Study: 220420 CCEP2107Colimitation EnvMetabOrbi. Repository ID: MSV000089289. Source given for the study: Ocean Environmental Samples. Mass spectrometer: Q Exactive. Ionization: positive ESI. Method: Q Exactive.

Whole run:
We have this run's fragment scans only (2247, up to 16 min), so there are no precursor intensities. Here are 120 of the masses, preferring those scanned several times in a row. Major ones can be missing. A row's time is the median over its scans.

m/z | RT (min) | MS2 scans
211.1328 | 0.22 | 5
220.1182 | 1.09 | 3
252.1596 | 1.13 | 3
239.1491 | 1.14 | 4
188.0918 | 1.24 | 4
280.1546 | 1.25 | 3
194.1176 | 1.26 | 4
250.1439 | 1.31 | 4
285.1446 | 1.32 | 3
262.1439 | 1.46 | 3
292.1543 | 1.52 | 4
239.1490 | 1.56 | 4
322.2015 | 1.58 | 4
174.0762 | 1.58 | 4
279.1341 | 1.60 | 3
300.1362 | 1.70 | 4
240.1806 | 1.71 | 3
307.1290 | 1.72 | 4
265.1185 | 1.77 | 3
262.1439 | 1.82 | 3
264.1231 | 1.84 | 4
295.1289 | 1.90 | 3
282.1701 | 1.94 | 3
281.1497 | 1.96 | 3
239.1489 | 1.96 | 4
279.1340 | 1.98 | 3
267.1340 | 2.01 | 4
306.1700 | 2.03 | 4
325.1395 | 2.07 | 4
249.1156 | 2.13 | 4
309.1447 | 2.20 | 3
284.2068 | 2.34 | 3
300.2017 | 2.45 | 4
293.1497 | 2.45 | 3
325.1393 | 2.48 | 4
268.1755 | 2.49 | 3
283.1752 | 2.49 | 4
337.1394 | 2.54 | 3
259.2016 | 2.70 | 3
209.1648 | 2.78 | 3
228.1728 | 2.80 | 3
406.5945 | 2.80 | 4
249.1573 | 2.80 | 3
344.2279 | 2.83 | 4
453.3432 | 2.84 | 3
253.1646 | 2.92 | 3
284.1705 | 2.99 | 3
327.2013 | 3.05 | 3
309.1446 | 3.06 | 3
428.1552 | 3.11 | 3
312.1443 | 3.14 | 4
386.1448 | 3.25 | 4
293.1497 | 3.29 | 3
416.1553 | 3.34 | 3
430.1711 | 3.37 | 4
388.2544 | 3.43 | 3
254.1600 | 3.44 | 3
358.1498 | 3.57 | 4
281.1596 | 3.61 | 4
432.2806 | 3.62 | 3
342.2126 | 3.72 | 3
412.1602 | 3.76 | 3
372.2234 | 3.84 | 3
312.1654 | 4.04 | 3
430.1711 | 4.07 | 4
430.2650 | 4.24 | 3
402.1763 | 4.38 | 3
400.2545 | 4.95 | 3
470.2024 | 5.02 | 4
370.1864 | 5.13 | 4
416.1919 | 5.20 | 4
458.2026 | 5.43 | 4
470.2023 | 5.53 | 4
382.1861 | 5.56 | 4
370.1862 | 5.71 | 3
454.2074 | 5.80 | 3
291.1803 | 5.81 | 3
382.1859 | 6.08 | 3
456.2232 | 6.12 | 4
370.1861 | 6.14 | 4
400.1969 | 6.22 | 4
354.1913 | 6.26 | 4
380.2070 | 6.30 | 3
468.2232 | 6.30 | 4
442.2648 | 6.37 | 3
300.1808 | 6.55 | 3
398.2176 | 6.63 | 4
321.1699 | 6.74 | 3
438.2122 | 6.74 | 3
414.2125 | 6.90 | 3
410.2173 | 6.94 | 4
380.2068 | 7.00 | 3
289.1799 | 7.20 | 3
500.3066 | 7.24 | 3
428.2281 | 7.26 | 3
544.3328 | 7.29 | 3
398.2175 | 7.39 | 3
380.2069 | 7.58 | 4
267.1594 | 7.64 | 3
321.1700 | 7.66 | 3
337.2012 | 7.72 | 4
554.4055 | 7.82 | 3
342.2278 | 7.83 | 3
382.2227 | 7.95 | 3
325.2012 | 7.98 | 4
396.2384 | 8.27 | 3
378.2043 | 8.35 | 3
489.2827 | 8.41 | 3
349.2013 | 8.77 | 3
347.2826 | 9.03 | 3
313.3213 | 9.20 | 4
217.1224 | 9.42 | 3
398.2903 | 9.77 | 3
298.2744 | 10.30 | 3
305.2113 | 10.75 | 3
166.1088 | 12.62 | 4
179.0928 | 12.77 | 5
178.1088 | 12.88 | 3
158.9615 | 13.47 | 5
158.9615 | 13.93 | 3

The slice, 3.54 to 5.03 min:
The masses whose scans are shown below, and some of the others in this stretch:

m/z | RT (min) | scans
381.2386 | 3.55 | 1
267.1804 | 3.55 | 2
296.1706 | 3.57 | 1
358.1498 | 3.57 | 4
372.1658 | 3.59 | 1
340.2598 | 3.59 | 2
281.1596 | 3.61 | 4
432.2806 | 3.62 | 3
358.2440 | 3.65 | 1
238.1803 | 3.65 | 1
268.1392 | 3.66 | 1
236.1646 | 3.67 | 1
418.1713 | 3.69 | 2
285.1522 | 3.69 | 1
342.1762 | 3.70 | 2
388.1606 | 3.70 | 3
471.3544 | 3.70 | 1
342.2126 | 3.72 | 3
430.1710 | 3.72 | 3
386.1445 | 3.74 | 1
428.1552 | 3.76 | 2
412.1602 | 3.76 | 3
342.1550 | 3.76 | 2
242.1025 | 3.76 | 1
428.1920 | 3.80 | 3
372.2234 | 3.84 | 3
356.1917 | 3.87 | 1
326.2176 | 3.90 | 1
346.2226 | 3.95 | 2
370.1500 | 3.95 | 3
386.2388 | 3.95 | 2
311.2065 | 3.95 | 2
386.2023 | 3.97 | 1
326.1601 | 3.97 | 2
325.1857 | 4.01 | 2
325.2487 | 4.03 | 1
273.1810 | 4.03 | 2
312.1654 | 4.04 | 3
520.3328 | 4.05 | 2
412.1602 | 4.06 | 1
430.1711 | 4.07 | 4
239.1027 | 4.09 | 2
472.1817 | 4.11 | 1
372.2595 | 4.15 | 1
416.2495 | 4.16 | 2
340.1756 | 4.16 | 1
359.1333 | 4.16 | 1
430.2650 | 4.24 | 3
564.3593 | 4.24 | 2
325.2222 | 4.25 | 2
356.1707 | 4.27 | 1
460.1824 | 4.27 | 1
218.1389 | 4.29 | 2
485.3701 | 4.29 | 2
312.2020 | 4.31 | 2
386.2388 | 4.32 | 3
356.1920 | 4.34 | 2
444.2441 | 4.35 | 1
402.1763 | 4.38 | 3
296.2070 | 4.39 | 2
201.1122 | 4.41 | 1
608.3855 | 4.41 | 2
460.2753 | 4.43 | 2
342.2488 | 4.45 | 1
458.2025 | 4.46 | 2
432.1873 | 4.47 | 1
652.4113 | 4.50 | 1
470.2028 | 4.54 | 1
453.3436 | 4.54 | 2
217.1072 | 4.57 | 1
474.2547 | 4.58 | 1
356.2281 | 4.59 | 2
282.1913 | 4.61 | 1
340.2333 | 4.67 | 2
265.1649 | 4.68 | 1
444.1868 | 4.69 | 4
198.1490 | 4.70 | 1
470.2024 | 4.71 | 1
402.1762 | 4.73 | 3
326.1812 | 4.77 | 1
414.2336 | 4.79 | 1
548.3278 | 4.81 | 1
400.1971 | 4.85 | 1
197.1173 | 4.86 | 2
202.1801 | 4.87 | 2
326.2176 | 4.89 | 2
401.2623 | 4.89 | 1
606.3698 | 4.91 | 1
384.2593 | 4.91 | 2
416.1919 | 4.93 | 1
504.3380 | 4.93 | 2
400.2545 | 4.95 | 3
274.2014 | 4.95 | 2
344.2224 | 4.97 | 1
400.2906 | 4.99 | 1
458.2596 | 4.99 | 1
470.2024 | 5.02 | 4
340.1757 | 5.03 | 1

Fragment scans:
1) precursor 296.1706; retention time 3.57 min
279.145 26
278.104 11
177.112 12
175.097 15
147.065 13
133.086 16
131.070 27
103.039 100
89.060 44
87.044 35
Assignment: Tentatively 1,4,7,10,13,16-hexaoxacyclooctadecan-2-one, O=C1COCCOCCOCCOCCOCCO1 (C12H22O7, [M+NH4]+). Estimated probability 0.65.
Peak assignments: m/z 87.044 C4H7O2+; m/z 89.060 C4H9O2+; m/z 103.039 C4H7O3+ (loss of C8H19NO4); m/z 131.070 C6H11O3+ (loss of C6H15NO4); m/z 133.086 C6H13O3+ (loss of C6H13NO4); m/z 147.065 C6H11O4+ (loss of C6H15NO3); m/z 175.097 C8H15O4+ (loss of C4H11NO3); m/z 177.112 C8H17O4+ (loss of C4H9NO3)
Chance of each structure for C12H22O7 [M+NH4]+: 65% 1,4,7,10,13,16-hexaoxacyclooctadecan-2-one, O=C1COCCOCCOCCOCCOCCO1; 35% not listed

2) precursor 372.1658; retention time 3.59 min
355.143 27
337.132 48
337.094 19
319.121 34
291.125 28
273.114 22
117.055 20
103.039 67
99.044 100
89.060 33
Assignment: Likely formula C17H22O8 ([M+NH4]+, ion C17H26NO8+). A better scan would help confirm this. Estimated probability 0.91.
Peak assignments: m/z 89.060 C4H9O2+; m/z 99.044 C5H7O2+; m/z 103.039 C4H7O3+; m/z 117.055 C5H9O3+

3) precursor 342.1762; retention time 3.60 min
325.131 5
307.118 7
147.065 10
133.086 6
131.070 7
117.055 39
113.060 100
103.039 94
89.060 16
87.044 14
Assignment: Likely formula C13H24O9 ([M+NH4]+, ion C13H28NO9+). A better scan would help confirm this. Estimated probability 0.75.
Peak assignments: m/z 87.044 C4H7O2+; m/z 89.060 C4H9O2+; m/z 103.039 C4H7O3+; m/z 113.060 C6H9O2+; m/z 117.055 C5H9O3+; m/z 131.070 C6H11O3+; m/z 133.086 C6H13O3+; m/z 147.065 C6H11O4+ (loss of C7H17NO5)
Chance of each structure for C13H24O9 [M+NH4]+: 19% COC(=O)COCCOCCOCCOCCOCC(=O)O; 81% not listed

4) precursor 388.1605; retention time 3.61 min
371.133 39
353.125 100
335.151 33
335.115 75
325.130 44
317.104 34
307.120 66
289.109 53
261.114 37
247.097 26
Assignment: Likely formula C17H22O9 ([M+NH4]+, ion C17H26NO9+).

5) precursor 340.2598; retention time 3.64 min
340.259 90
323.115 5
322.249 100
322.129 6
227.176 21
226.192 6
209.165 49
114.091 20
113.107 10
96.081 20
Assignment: Tentatively O=C1CCCCCNC(=O)CCCCCNC(=O)CCCCCN1 (C18H33N3O3, [M+H]+). Estimated probability 0.69.
Peak assignments: m/z 96.081 C6H10N+; m/z 113.107 C6H13N2+; m/z 114.091 C6H12NO+; m/z 209.165 C12H21N2O+ (loss of C6H13NO2); m/z 226.192 C12H24N3O+ (loss of C6H10O2); m/z 227.176 C12H23N2O2+ (loss of C6H11NO); m/z 322.249 C18H32N3O2+ (loss of H2O); m/z 340.259 precursor
Chance of each structure: 69% O=C1CCCCCNC(=O)CCCCCNC(=O)CCCCCN1 as [M+H]+; 3% 6-[6-(6-aminohexanoylamino)hexanoylamino]hexanoic acid, NCCCCCC(=O)NCCCCCC(=O)NCCCCCC(=O)O as [M+H-H2O]+; 28% not listed

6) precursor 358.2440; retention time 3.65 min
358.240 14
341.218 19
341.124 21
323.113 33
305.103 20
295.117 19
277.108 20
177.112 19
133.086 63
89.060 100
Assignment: Likely formula C15H32O8 ([M+NH4]+, ion C15H36NO8+). Estimated probability 1.00.
Peak assignments: m/z 89.060 C4H9O2+; m/z 133.086 C6H13O3+; m/z 177.112 C8H17O4+; m/z 341.218 C15H33O8+ (loss of NH3)
Chance of each structure for C15H32O8 [M+NH4]+: 8% COCCOCCOCCOCCOCCOCCOCCO; 5% OCCCOCCOCCOCCOCCOCCOCCO; 87% not listed

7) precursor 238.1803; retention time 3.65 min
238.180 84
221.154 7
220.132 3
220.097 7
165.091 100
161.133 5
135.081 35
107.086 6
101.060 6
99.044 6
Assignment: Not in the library, but it fragments like Dimoxamine (CCC(N)Cc1cc(OC)c(C)cc1OC) offset by +14.0157 = +CH2. (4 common, 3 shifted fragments) That gives C14H23NO2 ([M+H]+). Likely change: one more CH2 (methylated form or homolog). The scaffold is a hypothesis.
Peak assignments: m/z 107.086 C8H11+ (loss of C6H13NO2); m/z 135.081 C9H11O+ (loss of C5H13NO); m/z 165.091 C10H13O2+ (loss of C4H11N); m/z 221.154 C14H21O2+ (loss of NH3); m/z 238.180 precursor

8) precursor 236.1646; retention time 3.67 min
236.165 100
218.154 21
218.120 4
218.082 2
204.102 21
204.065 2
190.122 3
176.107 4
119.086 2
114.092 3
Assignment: Ion formula C14H22NO2+; adduct and structure open. Estimated probability 1.00.
Peak assignments: m/z 114.092 C6H12NO+ (loss of C8H10O); m/z 119.086 C9H11+ (loss of C5H11NO2); m/z 176.107 C11H14NO+ (loss of C3H8O); m/z 190.122 C12H16NO+ (loss of C2H6O); m/z 218.154 C14H20NO+ (loss of H2O); m/z 236.165 precursor

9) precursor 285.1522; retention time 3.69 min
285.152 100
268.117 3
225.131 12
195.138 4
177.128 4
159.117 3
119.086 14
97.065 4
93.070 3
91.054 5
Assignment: Best ion formula, uncertain: C15H25O3S+. Estimated probability 0.85.
Peak assignments: m/z 91.054 C7H7+ (loss of C8H18O3S); m/z 93.070 C7H9+ (loss of C8H16O3S); m/z 97.065 C6H9O+ (loss of C9H16O2S); m/z 119.086 C9H11+ (loss of C6H14O3S); m/z 159.117 C12H15+; m/z 177.128 C12H17O+ (loss of C3H8O2S); m/z 195.138 C12H19O2+ (loss of C3H6OS); m/z 225.131 C13H21OS+ (loss of C2H4O2); m/z 285.152 precursor

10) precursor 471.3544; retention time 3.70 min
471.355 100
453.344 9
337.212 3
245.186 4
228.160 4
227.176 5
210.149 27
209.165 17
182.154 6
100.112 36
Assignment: [M+H]+ of C24H46N4O5; a weak lead is NCCCCCCNC(=O)CCCCC(=O)NCCCCCCNC(=O)CCCCC(=O)O or something close to it. Estimated probability 0.52.
Peak assignments: m/z 100.112 C6H14N+; m/z 182.154 C11H20NO+; m/z 209.165 C12H21N2O+; m/z 210.149 C12H20NO2+; m/z 227.176 C12H23N2O2+; m/z 228.160 C12H22NO3+; m/z 245.186 C12H25N2O3+; m/z 453.344 C24H45N4O4+ (loss of H2O); m/z 471.355 precursor
Chance of each structure for C24H46N4O5 [M+H]+: 40% NCCCCCCNC(=O)CCCCC(=O)NCCCCCCNC(=O)CCCCC(=O)O; 60% not listed

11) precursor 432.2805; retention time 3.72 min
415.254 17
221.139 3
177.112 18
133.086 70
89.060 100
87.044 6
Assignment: Likely Nonaethylene glycol, OCCOCCOCCOCCOCCOCCOCCOCCOCCO (C18H38O10, [M+NH4]+). Estimated probability 0.88.
Peak assignments: m/z 87.044 C4H7O2+; m/z 89.060 C4H9O2+ from *CCOCCO; m/z 133.086 C6H13O3+ from *CCOCCOCCO; m/z 177.112 C8H17O4+ from *CCOCCOCCOCCO; m/z 415.254 C18H39O10+ (loss of NH3)
Chance of each structure for C18H38O10 [M+NH4]+: 88% Nonaethylene glycol, OCCOCCOCCOCCOCCOCCOCCOCCOCCO; 12% not listed

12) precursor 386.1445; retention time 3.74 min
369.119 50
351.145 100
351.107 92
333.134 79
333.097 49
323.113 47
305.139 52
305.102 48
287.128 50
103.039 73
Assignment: Likely formula C17H20O9 ([M+NH4]+, ion C17H24NO9+). Estimated probability 0.94.
Peak assignments: m/z 103.039 C4H7O3+; m/z 305.102 C16H17O6+; m/z 323.113 C16H19O7+ (loss of CH5NO2); m/z 333.097 C17H17O7+ (loss of 2 H2O + NH3); m/z 351.107 C17H19O8+ (loss of H2O + NH3); m/z 369.119 C17H21O9+ (loss of NH3)

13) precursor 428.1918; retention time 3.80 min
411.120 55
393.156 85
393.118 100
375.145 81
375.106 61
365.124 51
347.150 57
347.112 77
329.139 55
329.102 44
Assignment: Likely formula C20H26O9 ([M+NH4]+, ion C20H30NO9+). Estimated probability 0.97.
Peak assignments: m/z 329.102 C18H17O6+; m/z 329.139 C19H21O5+; m/z 347.112 C18H19O7+; m/z 347.150 C19H23O6+; m/z 365.124 C18H21O8+; m/z 375.145 C20H23O7+ (loss of 2 H2O + NH3); m/z 393.156 C20H25O8+ (loss of H2O + NH3)

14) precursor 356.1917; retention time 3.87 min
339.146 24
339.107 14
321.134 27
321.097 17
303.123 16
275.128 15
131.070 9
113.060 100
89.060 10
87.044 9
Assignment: Best ion formula, uncertain: C14H30NO9+. This spectrum alone may not be enough to confirm it.

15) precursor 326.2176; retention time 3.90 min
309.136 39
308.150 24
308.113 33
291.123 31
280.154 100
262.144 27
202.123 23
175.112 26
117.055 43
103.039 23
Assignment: Ion formula C14H32NO7+; adduct and structure open. A better scan would help confirm this.

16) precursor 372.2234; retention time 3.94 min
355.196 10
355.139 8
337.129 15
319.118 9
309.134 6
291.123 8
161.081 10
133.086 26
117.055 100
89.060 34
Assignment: [M+NH4]+ of C15H30O9; a weak lead is COC(=O)COCCOCCOCCOCCOCCOCCO or something close to it. Estimated probability 0.52.
Peak assignments: m/z 89.060 C4H9O2+; m/z 117.055 C5H9O3+; m/z 133.086 C6H13O3+; m/z 161.081 C7H13O4+; m/z 355.196 C15H31O9+ (loss of NH3)
Chance of each structure for C15H30O9 [M+NH4]+: 17% COC(=O)COCCOCCOCCOCCOCCOCCO; 4% O=C(O)CCOCCOCCOCCOCCOCCOCCO; 79% not listed

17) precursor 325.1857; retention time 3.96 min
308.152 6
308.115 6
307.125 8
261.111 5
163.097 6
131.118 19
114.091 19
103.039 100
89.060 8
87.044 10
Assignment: Best ion formula, uncertain: C14H29O8+. Estimated probability 0.88.
Peak assignments: m/z 87.044 C4H7O2+; m/z 89.060 C4H9O2+; m/z 103.039 C4H7O3+; m/z 163.097 C7H15O4+ (loss of C7H14O4)

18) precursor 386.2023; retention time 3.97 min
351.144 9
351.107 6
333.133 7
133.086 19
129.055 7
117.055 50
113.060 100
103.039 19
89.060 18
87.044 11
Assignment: [M+NH4]+ of C15H28O10; a weak lead is COC(=O)COCCOCCOCCOCCOCCOCC(=O)O or something close to it. Estimated probability 0.51.
Peak assignments: m/z 87.044 C4H7O2+; m/z 89.060 C4H9O2+; m/z 103.039 C4H7O3+; m/z 113.060 C6H9O2+; m/z 117.055 C5H9O3+; m/z 129.055 C6H9O3+; m/z 133.086 C6H13O3+
Chance of each structure for C15H28O10 [M+NH4]+: 27% COC(=O)COCCOCCOCCOCCOCCOCC(=O)O; 73% not listed

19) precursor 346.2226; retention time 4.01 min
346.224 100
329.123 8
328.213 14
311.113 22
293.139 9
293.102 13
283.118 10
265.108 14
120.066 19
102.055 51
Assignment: Likely formula C17H31NO6 ([M+H]+, ion C17H32NO6+).

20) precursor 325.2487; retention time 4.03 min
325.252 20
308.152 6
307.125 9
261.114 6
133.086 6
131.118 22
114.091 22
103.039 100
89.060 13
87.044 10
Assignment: Best ion formula, uncertain: C18H33N2O3+. A better scan would help confirm this. Estimated probability 0.79.
Peak assignments: m/z 87.044 C4H7O2+; m/z 103.039 C4H7O3+; m/z 114.091 C6H12NO+; m/z 131.118 C6H15N2O+ (loss of C12H18O2); m/z 325.252 precursor

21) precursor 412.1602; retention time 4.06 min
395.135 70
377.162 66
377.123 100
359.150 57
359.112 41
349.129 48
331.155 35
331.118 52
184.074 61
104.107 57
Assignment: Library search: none. No formula scored well. Neutral losses: NH3 to 395.135, H2O + NH3 to 377.123. Fragments with one fitting formula: 104.107 C5H14NO+. Possible markers: 104.107 (choline).

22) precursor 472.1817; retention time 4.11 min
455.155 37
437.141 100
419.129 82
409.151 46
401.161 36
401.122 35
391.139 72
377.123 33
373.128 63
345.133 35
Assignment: Likely formula C21H26O11 ([M+NH4]+, ion C21H30NO11+). Estimated probability 0.91.
Peak assignments: m/z 345.133 C19H21O6+; m/z 373.128 C20H21O7+; m/z 377.123 C19H21O8+; m/z 391.139 C20H23O8+; m/z 409.151 C20H25O9+ (loss of CH5NO2); m/z 455.155 C21H27O11+ (loss of NH3)

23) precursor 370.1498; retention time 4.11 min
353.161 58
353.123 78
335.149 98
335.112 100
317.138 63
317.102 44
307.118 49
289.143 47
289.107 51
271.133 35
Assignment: Likely formula C17H20O8 ([M+NH4]+, ion C17H24NO8+). Estimated probability 0.87.
Peak assignments: m/z 289.107 C16H17O5+; m/z 307.118 C16H19O6+ (loss of CH5NO2); m/z 317.102 C17H17O6+ (loss of 2 H2O + NH3); m/z 335.112 C17H19O7+ (loss of H2O + NH3); m/z 353.123 C17H21O8+ (loss of NH3)

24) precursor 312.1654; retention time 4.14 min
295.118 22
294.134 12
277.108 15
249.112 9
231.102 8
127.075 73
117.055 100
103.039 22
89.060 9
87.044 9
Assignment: Likely formula C12H22O8 ([M+NH4]+, ion C12H26NO8+). Estimated probability 0.82.
Peak assignments: m/z 87.044 C4H7O2+; m/z 89.060 C4H9O2+; m/z 103.039 C4H7O3+; m/z 117.055 C5H9O3+ (loss of C7H17NO5); m/z 127.075 C7H11O2+

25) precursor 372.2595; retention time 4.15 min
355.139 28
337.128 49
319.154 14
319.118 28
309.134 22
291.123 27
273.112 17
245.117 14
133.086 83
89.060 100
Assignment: Likely formula C16H34O8 ([M+NH4]+, ion C16H38NO8+). Some main peaks are unassigned, so the spectrum may be mixed.

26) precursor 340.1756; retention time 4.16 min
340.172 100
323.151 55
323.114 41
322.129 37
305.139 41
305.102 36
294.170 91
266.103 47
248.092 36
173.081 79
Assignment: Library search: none. No formula scored well. Neutral losses: H2O + NH3 to 305.139, CH2O2 to 294.170. Fragments with one fitting formula: 173.081 C8H13O4+.

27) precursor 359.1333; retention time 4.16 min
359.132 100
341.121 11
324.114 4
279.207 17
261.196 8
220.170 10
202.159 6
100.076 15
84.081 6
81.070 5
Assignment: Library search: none. No formula scored well. Fragments with one fitting formula: 100.076 C5H10NO+, 84.081 C5H10N+, 81.070 C6H9+. Possible markers: 84.081 (lysine or pipecolate immonium).

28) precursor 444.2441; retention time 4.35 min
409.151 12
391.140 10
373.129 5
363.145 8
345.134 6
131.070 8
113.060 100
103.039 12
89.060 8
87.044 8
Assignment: Likely formula C18H34O11 ([M+NH4]+, ion C18H38NO11+). Estimated probability 0.96.
Peak assignments: m/z 87.044 C4H7O2+; m/z 89.060 C4H9O2+; m/z 103.039 C4H7O3+; m/z 113.060 C6H9O2+; m/z 131.070 C6H11O3+

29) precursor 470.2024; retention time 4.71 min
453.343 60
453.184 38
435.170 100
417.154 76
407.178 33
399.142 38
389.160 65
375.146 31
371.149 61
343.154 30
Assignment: Ion formula C22H32NO10+; adduct and structure open. Estimated probability 0.99.
Peak assignments: m/z 343.154 C20H23O5+; m/z 371.149 C21H23O6+; m/z 389.160 C21H25O7+; m/z 407.178 C17H29NO10+•; m/z 417.154 C22H25O8+ (loss of 2 H2O + NH3)

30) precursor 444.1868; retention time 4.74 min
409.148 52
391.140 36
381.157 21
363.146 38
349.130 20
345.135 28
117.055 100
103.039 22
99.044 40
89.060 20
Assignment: Likely formula C20H26O10 ([M+NH4]+, ion C20H30NO10+).

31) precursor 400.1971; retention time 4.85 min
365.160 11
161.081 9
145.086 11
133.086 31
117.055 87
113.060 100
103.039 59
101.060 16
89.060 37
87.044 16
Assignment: Likely formula C19H26O8 ([M+NH4]+, ion C19H30NO8+). A better scan would help confirm this. Estimated probability 0.91.
Peak assignments: m/z 87.044 C4H7O2+; m/z 89.060 C4H9O2+; m/z 101.060 C5H9O2+; m/z 103.039 C4H7O3+; m/z 113.060 C6H9O2+; m/z 117.055 C5H9O3+; m/z 133.086 C6H13O3+; m/z 145.086 C7H13O3+; m/z 161.081 C7H13O4+; m/z 365.160 C19H25O7+ (loss of H2O + NH3)

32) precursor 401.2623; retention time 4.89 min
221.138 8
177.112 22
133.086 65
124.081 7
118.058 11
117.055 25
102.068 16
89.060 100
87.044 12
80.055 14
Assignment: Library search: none. No formula scored well. Fragments with one fitting formula: 133.086 C6H13O3+, 117.055 C5H9O3+, 89.060 C4H9O2+, 87.044 C4H7O2+. Possible markers: 133.086 (polyethylene glycol unit), 89.060 (polyethylene glycol unit).

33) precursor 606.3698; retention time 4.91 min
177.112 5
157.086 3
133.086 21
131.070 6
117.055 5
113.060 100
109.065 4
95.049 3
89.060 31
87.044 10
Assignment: Likely formula C26H52O14 ([M+NH4]+, ion C26H56NO14+). A better scan would help confirm this. Estimated probability 0.92.
Peak assignments: m/z 87.044 C4H7O2+; m/z 89.060 C4H9O2+; m/z 113.060 C6H9O2+; m/z 117.055 C5H9O3+; m/z 131.070 C6H11O3+; m/z 133.086 C6H13O3+; m/z 177.112 C8H17O4+
Chance of each structure for C26H52O14 [M+NH4]+: 21% CC(=O)OCCOCCOCCOCCOCCOCCOCCOCCOCCOCCOCCOCCO (in silico); 79% not listed

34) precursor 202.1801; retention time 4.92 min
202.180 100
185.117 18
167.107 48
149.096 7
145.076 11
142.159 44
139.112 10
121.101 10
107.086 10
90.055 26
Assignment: Likely formula C11H23NO2 ([M+H]+, ion C11H24NO2+). Estimated probability 0.91. Class: Carboxylic acids and derivatives. A better scan would help confirm this.
Peak assignments: m/z 90.055 C3H8NO2+ (loss of C8H16); m/z 107.086 C8H11+; m/z 121.101 C9H13+; m/z 139.112 C9H15O+; m/z 142.159 C9H20N+ (loss of C2H4O2); m/z 202.180 precursor

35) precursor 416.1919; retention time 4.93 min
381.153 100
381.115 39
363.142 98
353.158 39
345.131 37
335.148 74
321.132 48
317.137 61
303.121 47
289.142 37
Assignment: Ion formula C19H30NO9+; adduct and structure open. Another ion of the same compound would help confirm this.

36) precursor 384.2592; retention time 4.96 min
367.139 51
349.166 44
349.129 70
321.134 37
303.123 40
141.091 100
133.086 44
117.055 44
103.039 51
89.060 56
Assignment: Likely formula C17H34O8 ([M+NH4]+, ion C17H38NO8+). Some main peaks are unassigned, so the spectrum may be mixed.

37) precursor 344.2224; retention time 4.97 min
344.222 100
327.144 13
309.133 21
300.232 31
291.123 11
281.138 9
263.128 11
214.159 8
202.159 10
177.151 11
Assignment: Likely calcium adduct ion: CaC15H34N3O3+. Estimated probability 0.63.

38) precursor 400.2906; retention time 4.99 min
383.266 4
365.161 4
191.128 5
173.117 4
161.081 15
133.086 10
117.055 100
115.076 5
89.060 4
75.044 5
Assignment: Likely formula C18H38O8 ([M+NH4]+, ion C18H42NO8+). Estimated probability 0.85.
Peak assignments: m/z 75.044 C3H7O2+; m/z 89.060 C4H9O2+; m/z 115.076 C6H11O2+; m/z 117.055 C5H9O3+; m/z 133.086 C6H13O3+; m/z 161.081 C7H13O4+; m/z 173.117 C9H17O3+; m/z 191.128 C9H19O4+

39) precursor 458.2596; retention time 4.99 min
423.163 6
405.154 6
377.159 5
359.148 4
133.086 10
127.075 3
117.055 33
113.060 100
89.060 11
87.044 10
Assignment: Likely formula C19H36O11 ([M+NH4]+, ion C19H40NO11+). Estimated probability 0.84.
Peak assignments: m/z 87.044 C4H7O2+; m/z 89.060 C4H9O2+; m/z 113.060 C6H9O2+; m/z 117.055 C5H9O3+; m/z 133.086 C6H13O3+

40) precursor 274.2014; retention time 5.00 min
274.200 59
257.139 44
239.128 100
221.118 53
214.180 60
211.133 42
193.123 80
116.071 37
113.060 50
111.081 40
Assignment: Likely formula C14H27NO4 ([M+H]+, ion C14H28NO4+). Estimated probability 0.89.
Peak assignments: m/z 111.081 C7H11O+ (loss of C7H17NO3); m/z 113.060 C6H9O2+ (loss of C8H19NO2); m/z 116.071 C5H10NO2+ (loss of C9H18O2); m/z 193.123 C12H17O2+; m/z 211.133 C12H19O3+; m/z 214.180 C12H24NO2+ (loss of C2H4O2); m/z 274.200 precursor
Chance of each structure for C14H27NO4 [M+H]+: 20% CCCCCC(CC)NC(C(=O)O)C(C)OC(C)=O; 8% 3-[2-carboxyethyl(octyl)amino]propanoic acid, CCCCCCCCN(CCC(=O)O)CCC(=O)O; 6% CCCCCC(CC)NC(CCCC(=O)O)C(=O)O; 4% 3-[2-carboxyethyl(2-ethylhexyl)amino]propanoic acid, CCCCC(CC)CN(CCC(=O)O)CCC(=O)O; 62% not listed

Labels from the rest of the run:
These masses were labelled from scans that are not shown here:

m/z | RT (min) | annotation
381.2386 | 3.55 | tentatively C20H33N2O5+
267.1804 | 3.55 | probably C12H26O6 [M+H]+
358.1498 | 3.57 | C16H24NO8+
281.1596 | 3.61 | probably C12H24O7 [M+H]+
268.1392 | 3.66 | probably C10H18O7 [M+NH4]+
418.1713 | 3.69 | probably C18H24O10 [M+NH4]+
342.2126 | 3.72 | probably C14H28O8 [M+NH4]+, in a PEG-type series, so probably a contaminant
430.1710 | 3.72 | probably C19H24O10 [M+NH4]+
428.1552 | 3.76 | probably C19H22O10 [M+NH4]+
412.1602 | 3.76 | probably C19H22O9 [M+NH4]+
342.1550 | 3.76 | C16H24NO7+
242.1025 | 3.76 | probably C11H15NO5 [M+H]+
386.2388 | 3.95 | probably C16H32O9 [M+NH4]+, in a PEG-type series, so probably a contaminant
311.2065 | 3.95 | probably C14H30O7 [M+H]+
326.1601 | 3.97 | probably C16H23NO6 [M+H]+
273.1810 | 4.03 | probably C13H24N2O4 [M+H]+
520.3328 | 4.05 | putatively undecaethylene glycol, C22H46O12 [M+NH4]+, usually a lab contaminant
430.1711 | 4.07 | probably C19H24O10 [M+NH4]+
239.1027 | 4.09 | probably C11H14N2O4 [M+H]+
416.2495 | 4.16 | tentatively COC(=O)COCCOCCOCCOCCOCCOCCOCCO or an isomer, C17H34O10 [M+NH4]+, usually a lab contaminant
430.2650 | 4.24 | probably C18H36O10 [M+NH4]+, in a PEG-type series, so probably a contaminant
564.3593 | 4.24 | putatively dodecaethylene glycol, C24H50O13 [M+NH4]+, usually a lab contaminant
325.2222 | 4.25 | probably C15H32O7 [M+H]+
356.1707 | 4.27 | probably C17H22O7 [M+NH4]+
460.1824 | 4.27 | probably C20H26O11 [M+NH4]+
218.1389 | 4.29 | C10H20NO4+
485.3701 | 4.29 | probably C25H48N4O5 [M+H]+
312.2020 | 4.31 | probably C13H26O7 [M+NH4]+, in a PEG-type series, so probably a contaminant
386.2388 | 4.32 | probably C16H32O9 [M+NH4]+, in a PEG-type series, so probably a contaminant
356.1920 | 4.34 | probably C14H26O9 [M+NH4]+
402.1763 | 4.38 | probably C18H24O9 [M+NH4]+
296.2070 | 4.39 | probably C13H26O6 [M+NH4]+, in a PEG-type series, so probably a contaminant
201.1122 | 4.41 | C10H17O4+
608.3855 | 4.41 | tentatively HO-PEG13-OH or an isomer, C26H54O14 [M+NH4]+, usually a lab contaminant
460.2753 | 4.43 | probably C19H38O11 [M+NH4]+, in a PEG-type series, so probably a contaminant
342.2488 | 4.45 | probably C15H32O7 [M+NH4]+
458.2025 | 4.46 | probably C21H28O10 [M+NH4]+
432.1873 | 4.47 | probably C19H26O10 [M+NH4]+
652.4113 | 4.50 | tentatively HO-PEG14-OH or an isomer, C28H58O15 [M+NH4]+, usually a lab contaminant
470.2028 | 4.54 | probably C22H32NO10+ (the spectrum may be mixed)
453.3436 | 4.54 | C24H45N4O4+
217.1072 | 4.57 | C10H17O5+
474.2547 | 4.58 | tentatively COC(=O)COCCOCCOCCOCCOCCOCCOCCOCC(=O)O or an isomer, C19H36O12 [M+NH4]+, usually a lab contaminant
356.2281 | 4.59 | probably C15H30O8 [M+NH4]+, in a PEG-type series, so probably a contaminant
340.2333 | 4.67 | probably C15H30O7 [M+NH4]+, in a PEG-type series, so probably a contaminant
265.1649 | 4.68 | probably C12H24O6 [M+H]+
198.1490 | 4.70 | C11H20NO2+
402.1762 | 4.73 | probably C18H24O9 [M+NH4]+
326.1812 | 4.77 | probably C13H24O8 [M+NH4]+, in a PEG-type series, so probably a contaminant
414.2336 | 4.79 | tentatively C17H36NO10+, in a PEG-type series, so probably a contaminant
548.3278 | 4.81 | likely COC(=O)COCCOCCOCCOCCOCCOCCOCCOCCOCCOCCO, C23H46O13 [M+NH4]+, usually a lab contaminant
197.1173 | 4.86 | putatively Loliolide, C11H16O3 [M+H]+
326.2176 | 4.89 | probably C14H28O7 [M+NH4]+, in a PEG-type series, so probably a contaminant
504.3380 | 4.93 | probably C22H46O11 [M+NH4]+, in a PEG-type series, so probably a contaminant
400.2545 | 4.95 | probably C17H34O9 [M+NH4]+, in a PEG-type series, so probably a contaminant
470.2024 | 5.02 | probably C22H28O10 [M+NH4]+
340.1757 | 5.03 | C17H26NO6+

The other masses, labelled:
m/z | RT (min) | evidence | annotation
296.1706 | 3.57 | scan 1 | tentatively 1,4,7,10,13,16-hexaoxacyclooctadecan-2-one, C12H22O7 [M+NH4]+, usually a lab contaminant
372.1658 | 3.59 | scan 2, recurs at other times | probably C17H22O8 [M+NH4]+ (perhaps background, or a peak's tail)
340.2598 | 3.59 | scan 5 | tentatively O=C1CCCCCNC(=O)CCCCCNC(=O)CCCCCN1, C18H33N3O3 [M+H]+, usually a lab contaminant
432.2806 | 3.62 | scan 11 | likely Nonaethylene glycol, C18H38O10 [M+NH4]+, usually a lab contaminant
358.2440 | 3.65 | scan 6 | probably C15H32O8 [M+NH4]+
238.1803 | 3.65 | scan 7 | probably C14H23NO2 [M+H]+
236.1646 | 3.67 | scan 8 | C14H22NO2+
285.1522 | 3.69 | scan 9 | tentatively C15H25O3S+
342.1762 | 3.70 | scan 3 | probably C13H24O9 [M+NH4]+, in a PEG-type series, so probably a contaminant
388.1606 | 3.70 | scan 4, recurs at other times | probably C17H22O9 [M+NH4]+ (perhaps background, or a peak's tail)
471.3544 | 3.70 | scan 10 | tentatively NCCCCCCNC(=O)CCCCC(=O)NCCCCCCNC(=O)CCCCC(=O)O or an isomer, C24H46N4O5 [M+H]+, usually a lab contaminant
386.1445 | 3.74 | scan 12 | probably C17H20O9 [M+NH4]+
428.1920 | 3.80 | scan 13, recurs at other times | probably C20H26O9 [M+NH4]+ (perhaps background, or a peak's tail)
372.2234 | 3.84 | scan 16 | tentatively COC(=O)COCCOCCOCCOCCOCCOCCO or an isomer, C15H30O9 [M+NH4]+, usually a lab contaminant
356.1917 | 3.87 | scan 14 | tentatively C14H30NO9+
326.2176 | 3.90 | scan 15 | probably C14H32NO7+
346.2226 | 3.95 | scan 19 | probably C17H31NO6 [M+H]+
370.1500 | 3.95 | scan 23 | probably C17H20O8 [M+NH4]+
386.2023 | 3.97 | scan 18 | tentatively COC(=O)COCCOCCOCCOCCOCCOCC(=O)O or an isomer, C15H28O10 [M+NH4]+, usually a lab contaminant
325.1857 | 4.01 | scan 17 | tentatively C14H29O8+
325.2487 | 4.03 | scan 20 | tentatively C18H33N2O3+
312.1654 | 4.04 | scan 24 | probably C12H22O8 [M+NH4]+
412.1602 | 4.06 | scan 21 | unknown
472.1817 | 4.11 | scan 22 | probably C21H26O11 [M+NH4]+
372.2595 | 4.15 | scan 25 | probably C16H34O8 [M+NH4]+ (the spectrum may be mixed)
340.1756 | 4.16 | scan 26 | unknown
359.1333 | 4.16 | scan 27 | unknown
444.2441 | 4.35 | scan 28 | probably C18H34O11 [M+NH4]+
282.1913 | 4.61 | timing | probably [M+NH4]+ of the molecule that gives 265.1649 (C12H24O6)
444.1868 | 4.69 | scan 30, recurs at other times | probably C20H26O10 [M+NH4]+ (perhaps background, or a peak's tail)
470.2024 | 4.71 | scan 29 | C22H32NO10+
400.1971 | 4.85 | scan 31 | probably C19H26O8 [M+NH4]+
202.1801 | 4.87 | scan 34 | probably C11H23NO2 [M+H]+
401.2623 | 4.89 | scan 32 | unknown
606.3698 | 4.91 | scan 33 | probably C26H52O14 [M+NH4]+
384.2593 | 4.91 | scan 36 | probably C17H34O8 [M+NH4]+ (the spectrum may be mixed), in a PEG-type series, so probably a contaminant
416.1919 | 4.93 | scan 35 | probably C19H30NO9+
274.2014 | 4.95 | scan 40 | probably C14H27NO4 [M+H]+
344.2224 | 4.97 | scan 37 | probably a calcium adduct ion
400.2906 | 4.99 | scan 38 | probably C18H38O8 [M+NH4]+
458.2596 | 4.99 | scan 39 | probably C19H36O11 [M+NH4]+, in a PEG-type series, so probably a contaminant

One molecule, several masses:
- At 4.68 min, 2 masses probably come from one molecule, C12H24O6: 265.1649 [M+H]+ and 282.1913 [M+NH4]+.